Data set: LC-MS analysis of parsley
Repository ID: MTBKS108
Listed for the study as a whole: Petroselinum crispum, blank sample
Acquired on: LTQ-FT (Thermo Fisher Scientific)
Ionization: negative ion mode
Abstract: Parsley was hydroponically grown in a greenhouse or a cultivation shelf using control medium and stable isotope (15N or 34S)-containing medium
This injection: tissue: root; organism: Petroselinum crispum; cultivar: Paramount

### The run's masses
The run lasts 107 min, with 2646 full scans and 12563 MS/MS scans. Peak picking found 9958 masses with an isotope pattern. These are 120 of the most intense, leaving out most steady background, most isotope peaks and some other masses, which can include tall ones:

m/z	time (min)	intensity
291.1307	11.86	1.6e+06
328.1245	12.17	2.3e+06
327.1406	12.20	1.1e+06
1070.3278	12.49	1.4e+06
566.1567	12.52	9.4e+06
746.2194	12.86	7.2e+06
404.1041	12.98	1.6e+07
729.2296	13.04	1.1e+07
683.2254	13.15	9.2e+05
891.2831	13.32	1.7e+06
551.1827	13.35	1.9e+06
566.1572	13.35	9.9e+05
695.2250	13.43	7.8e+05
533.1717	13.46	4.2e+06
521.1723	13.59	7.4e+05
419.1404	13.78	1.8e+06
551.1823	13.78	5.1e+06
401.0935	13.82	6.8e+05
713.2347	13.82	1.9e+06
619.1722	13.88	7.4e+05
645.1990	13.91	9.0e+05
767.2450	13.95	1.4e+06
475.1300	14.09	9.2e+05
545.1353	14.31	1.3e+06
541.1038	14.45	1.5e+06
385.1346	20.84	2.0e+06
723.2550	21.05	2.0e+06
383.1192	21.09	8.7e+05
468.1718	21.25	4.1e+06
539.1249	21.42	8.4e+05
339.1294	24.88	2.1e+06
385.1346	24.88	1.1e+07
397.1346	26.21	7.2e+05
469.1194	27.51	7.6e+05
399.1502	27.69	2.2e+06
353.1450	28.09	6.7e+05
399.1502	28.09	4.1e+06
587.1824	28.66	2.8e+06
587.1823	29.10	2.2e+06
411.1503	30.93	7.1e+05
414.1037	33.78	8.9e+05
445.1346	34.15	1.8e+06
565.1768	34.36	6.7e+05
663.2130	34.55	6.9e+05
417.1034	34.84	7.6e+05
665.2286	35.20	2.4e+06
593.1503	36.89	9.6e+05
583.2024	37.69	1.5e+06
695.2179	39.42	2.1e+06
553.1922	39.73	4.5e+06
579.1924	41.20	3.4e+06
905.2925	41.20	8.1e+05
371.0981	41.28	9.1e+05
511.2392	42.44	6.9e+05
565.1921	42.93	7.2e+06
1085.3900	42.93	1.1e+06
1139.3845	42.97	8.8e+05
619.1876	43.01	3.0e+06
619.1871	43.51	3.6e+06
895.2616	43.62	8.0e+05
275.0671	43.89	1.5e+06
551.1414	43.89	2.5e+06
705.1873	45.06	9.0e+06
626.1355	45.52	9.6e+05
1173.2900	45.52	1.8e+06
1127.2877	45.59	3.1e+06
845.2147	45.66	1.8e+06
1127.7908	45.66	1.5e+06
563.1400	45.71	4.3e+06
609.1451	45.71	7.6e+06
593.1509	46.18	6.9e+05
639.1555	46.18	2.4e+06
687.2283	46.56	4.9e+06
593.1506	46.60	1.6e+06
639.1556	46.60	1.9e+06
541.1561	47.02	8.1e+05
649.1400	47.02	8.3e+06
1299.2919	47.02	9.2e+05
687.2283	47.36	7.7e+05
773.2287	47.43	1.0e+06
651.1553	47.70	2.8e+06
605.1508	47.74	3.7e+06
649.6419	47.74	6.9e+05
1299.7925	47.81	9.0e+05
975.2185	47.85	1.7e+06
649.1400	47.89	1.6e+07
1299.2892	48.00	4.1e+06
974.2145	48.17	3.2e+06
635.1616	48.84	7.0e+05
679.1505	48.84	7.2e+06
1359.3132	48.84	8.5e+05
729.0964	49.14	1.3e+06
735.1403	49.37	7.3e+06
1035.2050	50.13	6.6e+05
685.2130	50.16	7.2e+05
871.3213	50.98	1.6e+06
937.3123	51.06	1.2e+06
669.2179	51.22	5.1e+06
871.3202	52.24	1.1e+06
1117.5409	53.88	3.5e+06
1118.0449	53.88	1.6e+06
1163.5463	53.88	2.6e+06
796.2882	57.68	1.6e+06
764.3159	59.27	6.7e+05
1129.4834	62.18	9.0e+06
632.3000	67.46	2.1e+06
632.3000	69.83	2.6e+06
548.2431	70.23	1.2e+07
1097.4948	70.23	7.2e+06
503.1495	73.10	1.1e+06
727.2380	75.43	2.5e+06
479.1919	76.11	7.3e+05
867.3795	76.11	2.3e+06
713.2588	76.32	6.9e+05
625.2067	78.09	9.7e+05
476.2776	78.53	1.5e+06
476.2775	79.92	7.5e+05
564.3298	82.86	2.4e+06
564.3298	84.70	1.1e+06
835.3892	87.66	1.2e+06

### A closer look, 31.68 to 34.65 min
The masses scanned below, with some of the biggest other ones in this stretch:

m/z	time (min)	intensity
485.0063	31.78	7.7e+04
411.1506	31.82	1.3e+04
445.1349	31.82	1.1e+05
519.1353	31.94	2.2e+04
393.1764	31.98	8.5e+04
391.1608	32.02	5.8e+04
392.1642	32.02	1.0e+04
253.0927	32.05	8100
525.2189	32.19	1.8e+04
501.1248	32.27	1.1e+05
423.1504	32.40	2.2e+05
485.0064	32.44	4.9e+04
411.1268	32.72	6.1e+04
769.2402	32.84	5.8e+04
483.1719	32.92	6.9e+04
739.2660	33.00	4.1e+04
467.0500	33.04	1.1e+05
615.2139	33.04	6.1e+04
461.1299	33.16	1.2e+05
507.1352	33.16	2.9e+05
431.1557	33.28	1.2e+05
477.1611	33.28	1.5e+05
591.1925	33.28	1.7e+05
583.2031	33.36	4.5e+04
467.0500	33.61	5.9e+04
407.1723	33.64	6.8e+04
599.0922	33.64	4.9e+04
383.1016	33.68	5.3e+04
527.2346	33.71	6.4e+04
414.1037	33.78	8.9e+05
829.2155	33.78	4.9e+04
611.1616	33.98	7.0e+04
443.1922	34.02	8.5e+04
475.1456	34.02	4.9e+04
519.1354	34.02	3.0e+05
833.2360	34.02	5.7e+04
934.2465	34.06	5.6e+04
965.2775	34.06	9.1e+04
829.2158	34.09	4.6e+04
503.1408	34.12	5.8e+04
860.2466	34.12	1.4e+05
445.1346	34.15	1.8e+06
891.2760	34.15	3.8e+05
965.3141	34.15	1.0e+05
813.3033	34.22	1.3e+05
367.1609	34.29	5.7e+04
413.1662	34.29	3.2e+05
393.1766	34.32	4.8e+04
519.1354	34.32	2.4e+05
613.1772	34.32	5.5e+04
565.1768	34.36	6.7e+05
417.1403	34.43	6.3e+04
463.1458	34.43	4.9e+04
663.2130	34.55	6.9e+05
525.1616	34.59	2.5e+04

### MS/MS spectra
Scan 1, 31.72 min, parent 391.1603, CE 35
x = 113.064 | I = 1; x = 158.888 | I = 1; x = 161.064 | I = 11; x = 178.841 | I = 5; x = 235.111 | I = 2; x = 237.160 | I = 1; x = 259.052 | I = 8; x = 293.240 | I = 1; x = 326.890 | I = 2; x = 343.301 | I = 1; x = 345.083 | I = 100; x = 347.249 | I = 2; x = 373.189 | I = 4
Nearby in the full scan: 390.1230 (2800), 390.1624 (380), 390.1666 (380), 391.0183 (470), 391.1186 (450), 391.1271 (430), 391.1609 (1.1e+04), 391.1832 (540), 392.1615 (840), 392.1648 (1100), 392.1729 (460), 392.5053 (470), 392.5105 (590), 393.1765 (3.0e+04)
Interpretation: The ion is C17H27O10-. This scan alone may not settle the call. Some main peaks are unassigned, so the spectrum may be mixed.

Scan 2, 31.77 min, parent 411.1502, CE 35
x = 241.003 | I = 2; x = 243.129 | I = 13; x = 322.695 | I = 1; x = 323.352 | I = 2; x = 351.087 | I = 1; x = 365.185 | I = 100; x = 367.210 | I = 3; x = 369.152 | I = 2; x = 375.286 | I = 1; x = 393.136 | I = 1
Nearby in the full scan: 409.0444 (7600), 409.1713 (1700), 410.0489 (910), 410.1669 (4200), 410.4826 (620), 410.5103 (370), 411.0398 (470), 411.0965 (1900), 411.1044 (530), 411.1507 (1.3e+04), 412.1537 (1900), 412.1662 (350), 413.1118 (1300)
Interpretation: Tentative composition C16H27O12-. This scan alone may not settle the call. Some main peaks are unassigned, so the spectrum may be mixed.

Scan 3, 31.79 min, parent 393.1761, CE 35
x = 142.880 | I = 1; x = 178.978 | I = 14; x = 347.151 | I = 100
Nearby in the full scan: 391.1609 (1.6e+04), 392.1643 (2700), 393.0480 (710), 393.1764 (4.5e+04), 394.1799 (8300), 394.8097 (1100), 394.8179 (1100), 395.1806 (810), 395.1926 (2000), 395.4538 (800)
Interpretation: Tentative composition C17H29O10-. This scan alone may not settle the call. Some main peaks are unassigned, so the spectrum may be mixed.

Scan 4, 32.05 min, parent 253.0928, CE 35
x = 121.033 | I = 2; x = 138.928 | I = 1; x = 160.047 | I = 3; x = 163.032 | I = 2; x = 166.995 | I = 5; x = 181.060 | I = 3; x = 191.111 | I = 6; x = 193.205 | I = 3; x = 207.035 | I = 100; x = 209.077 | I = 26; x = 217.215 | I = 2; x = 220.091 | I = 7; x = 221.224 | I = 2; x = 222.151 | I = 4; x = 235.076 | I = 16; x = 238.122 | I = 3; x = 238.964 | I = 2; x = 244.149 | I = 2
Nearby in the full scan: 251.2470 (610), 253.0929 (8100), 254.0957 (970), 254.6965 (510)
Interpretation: Tentative composition C9H17O8-. This scan alone may not settle the call. Some main peaks are unassigned, so the spectrum may be mixed.

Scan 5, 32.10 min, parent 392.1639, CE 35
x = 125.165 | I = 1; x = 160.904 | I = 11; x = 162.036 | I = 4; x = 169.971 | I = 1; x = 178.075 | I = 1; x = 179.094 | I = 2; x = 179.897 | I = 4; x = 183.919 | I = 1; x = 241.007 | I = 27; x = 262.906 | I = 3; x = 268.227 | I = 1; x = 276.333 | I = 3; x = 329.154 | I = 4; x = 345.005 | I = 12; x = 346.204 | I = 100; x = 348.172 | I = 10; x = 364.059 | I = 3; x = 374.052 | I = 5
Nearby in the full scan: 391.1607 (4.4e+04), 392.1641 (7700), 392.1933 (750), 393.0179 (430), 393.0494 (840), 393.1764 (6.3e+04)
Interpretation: Tentative composition C17H27O10-. The selected precursor is its M+1 isotope peak.

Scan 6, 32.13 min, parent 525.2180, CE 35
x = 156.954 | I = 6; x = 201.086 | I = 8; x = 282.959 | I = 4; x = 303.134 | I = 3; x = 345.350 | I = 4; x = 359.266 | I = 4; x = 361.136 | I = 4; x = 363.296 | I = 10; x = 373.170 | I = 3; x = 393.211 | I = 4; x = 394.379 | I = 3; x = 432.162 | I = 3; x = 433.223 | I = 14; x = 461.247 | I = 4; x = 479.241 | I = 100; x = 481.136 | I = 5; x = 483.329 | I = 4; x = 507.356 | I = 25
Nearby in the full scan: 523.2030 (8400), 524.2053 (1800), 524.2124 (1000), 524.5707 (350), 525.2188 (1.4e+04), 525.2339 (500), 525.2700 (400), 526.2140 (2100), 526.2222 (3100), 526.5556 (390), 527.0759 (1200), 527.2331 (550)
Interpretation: Tentative composition C22H37O14-. This scan alone may not settle the call. Some main peaks are unassigned, so the spectrum may be mixed.

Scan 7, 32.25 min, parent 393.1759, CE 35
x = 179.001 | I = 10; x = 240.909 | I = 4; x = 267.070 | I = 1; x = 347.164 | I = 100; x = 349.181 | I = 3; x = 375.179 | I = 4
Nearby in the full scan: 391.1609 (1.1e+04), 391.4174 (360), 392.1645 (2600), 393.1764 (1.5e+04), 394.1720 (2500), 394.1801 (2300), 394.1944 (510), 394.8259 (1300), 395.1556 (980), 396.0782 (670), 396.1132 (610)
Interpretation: Tentative composition C17H29O10-. Some main peaks are unassigned, so the spectrum may be mixed.

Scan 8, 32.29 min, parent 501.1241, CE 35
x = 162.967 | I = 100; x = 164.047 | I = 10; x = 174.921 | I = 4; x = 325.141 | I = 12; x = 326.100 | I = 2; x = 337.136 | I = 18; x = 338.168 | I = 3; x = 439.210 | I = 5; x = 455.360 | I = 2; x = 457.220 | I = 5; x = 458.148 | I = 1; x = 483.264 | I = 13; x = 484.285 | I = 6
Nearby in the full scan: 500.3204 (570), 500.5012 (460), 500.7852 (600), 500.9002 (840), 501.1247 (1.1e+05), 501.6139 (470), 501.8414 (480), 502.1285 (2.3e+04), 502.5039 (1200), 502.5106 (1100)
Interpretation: The ion is C21H25O14-. This scan alone may not settle the call. Some main peaks are unassigned, so the spectrum may be mixed.

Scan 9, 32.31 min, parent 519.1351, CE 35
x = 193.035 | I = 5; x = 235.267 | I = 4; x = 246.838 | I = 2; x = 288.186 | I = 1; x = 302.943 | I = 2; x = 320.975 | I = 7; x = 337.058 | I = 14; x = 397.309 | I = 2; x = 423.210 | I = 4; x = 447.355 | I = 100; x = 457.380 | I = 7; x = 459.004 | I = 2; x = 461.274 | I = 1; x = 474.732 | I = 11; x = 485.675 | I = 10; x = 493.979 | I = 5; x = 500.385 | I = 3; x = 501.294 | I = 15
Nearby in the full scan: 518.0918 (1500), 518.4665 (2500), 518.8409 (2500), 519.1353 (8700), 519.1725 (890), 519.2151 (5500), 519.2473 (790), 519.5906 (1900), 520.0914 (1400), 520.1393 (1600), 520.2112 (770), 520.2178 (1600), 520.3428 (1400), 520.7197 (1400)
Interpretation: Tentative composition C21H27O15-. Another ion of the same compound would help confirm this. Some main peaks are unassigned, so the spectrum may be mixed. The spectrum may be mixed.

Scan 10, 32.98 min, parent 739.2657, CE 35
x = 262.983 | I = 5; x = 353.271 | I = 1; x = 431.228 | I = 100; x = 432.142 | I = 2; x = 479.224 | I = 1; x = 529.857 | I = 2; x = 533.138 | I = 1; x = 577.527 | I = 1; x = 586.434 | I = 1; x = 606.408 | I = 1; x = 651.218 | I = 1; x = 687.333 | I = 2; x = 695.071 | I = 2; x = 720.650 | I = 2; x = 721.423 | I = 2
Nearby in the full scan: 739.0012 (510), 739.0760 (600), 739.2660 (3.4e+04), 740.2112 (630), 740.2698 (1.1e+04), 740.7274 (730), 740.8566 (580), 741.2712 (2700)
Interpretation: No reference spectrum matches. Ranked ion formulas (unconfirmed): C42H44O10P-, score 0.34; C44H39N2O9-, score 0.15.

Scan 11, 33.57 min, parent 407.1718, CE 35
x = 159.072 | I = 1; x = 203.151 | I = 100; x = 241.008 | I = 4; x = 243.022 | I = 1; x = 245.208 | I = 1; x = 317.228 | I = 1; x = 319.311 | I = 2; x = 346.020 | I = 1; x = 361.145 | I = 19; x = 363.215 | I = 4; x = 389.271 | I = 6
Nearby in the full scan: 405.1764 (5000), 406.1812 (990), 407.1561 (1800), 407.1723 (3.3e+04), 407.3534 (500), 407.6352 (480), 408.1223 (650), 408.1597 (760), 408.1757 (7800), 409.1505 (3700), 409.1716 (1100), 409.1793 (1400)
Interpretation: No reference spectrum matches. Ranked ion formulas (unconfirmed): C22H23N4O4-, score 0.32.

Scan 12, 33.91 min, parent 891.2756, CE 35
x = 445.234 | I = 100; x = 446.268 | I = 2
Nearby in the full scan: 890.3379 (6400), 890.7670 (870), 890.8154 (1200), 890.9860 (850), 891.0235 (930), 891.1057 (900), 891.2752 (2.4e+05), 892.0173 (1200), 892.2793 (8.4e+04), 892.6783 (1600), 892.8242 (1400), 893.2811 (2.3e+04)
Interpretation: Tentative composition C38H51O24-. This scan alone may not settle the call. Some main peaks are unassigned, so the spectrum may be mixed.

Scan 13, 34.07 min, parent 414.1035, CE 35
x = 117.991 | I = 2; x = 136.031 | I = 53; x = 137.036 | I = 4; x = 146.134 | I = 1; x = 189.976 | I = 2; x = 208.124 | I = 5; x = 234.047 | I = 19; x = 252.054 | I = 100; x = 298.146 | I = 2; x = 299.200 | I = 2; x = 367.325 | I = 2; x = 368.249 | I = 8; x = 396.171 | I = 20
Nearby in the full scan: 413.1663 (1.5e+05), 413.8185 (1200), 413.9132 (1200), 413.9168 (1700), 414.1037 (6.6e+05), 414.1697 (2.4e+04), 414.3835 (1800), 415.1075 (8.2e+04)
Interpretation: The ion is C17H20NO11-. This scan alone may not settle the call.

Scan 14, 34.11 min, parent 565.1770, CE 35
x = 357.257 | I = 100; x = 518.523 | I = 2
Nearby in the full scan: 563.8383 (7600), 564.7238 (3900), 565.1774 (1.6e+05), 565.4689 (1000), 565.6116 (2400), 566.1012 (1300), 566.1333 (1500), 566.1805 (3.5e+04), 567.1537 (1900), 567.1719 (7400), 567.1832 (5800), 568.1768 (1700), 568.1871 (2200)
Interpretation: The ion is C23H33O16-. This scan alone may not settle the call. Some main peaks are unassigned, so the spectrum may be mixed.

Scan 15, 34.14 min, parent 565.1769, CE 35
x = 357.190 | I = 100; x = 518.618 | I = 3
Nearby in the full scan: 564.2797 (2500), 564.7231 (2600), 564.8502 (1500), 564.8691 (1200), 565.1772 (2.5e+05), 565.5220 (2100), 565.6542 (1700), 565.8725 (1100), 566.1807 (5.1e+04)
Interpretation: The ion is C23H33O16-. This scan alone may not settle the call.

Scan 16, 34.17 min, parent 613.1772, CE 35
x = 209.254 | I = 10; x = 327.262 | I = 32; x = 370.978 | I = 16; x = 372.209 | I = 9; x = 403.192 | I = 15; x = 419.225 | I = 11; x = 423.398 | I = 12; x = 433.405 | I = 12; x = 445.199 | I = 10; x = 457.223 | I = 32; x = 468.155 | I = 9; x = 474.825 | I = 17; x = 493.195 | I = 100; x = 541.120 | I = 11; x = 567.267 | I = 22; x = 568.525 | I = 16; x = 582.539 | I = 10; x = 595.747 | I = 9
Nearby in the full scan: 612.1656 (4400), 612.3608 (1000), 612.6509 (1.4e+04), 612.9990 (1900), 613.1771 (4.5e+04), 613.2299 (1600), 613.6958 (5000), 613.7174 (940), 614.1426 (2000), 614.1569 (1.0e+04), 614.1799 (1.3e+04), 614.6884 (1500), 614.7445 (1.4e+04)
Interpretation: Tentative composition C27H33O16-.

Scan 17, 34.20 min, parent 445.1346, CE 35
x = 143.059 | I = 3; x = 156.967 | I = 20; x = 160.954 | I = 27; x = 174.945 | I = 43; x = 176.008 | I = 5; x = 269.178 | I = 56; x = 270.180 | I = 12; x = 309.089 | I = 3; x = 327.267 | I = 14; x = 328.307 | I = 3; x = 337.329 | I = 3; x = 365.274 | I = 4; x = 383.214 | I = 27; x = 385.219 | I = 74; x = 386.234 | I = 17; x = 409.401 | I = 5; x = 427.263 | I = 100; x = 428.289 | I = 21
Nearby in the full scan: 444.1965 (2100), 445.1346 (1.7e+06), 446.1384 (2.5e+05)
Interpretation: The ion is C19H25O12-. This scan alone may not settle the call. Some main peaks are unassigned, so the spectrum may be mixed.

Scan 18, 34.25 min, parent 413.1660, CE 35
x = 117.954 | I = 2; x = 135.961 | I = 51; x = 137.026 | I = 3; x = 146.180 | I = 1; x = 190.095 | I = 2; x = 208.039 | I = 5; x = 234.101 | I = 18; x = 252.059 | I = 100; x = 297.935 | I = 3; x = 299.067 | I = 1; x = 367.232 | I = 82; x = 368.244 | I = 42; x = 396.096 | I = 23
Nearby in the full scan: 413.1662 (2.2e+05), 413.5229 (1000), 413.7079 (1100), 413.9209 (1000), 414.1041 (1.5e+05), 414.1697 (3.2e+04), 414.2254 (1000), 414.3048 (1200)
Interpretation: Tentative composition C16H29O12-. Another ion of the same compound would help confirm this. Some main peaks are unassigned, so the spectrum may be mixed.

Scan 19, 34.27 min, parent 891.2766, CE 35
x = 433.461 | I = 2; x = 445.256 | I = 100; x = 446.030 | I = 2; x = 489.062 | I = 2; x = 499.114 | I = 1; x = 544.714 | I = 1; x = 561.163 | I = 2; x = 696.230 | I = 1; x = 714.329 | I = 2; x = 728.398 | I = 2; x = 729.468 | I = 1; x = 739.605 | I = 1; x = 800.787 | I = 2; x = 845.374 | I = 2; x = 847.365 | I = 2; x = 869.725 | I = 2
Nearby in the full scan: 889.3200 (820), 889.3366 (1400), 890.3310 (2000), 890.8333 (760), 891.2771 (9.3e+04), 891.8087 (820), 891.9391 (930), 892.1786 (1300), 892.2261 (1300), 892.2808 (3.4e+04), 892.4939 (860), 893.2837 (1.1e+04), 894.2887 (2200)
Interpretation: Tentative composition C38H51O24-. This scan alone may not settle the call.

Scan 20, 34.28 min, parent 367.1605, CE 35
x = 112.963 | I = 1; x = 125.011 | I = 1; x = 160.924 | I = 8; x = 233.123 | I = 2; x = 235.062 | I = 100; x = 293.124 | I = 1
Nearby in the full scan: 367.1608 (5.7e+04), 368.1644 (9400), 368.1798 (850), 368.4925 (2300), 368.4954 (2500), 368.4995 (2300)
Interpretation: The ion is C15H27O10-. This scan alone may not settle the call.
Ranked candidates for C15H28O10 [M-H]-:
2-Butanol O-[b-Apiofuranosyl-(1->6)-b-glucopyranoside], CCC(C)OC1OC(COC2OCC(O)(CO)C2O)C(O)C(O)C1O: 0.06
CC(C)COC1OC(COC2OCC(O)(CO)C2O)C(O)C(O)C1O: 0.06
other: 0.88
Peak assignments:
235.062: C12H11O5-

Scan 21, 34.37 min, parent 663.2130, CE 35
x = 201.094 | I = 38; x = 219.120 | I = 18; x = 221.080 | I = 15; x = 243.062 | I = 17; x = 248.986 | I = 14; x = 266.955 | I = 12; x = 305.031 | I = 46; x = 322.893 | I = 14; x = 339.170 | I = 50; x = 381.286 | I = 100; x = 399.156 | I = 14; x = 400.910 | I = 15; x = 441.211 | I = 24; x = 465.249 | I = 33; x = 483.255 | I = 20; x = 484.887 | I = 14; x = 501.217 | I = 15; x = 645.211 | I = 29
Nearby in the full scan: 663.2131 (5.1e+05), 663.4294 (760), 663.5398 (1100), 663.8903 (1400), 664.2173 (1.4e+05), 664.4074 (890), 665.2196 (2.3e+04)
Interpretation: The ion is C28H39O18-. This scan alone may not settle the call. Some main peaks are unassigned, so the spectrum may be mixed.

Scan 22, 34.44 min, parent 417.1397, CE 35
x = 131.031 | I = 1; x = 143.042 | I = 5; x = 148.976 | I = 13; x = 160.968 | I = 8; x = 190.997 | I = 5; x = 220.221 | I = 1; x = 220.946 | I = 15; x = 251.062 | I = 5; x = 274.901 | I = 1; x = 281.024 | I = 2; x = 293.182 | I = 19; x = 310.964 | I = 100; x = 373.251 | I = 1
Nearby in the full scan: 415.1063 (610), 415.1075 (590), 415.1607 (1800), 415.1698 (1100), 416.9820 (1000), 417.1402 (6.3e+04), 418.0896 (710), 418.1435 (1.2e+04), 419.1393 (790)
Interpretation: The ion is C18H25O11-. This scan alone may not settle the call. Some main peaks are unassigned, so the spectrum may be mixed.

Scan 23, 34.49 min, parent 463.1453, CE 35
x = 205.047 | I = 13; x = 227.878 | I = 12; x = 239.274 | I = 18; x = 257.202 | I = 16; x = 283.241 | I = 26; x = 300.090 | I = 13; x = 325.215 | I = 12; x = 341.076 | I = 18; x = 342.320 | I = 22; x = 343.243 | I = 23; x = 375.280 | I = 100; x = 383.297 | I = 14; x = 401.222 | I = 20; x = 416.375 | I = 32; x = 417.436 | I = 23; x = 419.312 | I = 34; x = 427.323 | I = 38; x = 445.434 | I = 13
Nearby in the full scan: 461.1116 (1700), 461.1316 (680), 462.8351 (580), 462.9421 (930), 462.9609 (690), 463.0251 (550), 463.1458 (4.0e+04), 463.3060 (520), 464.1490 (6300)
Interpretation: Tentative composition C19H27O13-. Another ion of the same compound would help confirm this. Some main peaks are unassigned, so the spectrum may be mixed.

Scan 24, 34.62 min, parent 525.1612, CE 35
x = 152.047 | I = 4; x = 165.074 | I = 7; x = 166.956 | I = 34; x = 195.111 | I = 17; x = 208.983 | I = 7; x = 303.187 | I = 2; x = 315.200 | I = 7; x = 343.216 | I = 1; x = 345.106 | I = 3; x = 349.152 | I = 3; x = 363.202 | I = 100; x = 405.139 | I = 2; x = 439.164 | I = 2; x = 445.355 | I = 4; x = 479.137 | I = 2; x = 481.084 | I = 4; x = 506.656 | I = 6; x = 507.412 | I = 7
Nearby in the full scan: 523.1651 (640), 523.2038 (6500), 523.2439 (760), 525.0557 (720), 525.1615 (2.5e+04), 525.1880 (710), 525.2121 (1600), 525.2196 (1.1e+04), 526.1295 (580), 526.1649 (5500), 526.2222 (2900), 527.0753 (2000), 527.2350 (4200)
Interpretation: Tentative composition C24H29O13-. This scan alone may not settle the call. Some main peaks are unassigned, so the spectrum may be mixed.

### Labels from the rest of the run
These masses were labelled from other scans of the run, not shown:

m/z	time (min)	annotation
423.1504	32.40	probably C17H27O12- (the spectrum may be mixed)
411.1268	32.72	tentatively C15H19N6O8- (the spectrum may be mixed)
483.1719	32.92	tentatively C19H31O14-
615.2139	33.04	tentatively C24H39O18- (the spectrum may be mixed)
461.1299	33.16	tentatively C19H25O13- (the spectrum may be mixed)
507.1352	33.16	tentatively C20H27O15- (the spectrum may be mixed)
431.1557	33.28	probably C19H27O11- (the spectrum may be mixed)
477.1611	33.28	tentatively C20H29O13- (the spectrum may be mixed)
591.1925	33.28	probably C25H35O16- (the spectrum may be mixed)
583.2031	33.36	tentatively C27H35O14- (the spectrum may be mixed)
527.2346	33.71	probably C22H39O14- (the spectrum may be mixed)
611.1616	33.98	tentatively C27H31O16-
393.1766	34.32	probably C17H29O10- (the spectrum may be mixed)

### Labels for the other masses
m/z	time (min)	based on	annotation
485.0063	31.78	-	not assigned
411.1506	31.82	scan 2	tentatively C16H27O12- (the spectrum may be mixed)
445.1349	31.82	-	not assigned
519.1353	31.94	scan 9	tentatively C21H27O15- (the spectrum may be mixed)
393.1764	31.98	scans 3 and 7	tentatively C17H29O10- (the spectrum may be mixed)
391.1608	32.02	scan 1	probably C17H27O10- (the spectrum may be mixed)
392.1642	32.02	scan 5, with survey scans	probably an isotope peak of 391.1608
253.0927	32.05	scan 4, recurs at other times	tentatively C9H17O8- (the spectrum may be mixed) (perhaps background, or a peak's tail)
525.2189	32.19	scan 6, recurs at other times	tentatively C22H37O14- (the spectrum may be mixed) (perhaps background, or a peak's tail)
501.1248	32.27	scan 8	probably C21H25O14- (the spectrum may be mixed)
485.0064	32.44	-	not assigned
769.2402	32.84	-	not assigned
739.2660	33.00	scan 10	not assigned
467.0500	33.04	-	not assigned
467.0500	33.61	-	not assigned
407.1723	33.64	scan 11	not assigned
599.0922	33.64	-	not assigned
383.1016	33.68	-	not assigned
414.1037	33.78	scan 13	probably C17H20NO11-
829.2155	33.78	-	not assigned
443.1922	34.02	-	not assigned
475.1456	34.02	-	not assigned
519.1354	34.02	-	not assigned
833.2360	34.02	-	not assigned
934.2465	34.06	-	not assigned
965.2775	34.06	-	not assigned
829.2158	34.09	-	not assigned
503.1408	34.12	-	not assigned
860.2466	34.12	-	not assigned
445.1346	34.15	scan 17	probably C19H25O12- (the spectrum may be mixed)
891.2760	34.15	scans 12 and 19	tentatively C38H51O24- (the spectrum may be mixed)
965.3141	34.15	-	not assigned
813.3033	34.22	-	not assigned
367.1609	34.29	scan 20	probably C15H27O10-
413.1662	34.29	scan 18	tentatively C16H29O12- (the spectrum may be mixed)
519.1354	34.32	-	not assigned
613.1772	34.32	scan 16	tentatively C27H33O16-
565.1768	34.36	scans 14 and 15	probably C23H33O16- (the spectrum may be mixed)
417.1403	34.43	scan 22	probably C18H25O11- (the spectrum may be mixed)
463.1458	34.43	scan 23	tentatively C19H27O13- (the spectrum may be mixed)
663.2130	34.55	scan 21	probably C28H39O18- (the spectrum may be mixed)
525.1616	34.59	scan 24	tentatively C24H29O13- (the spectrum may be mixed)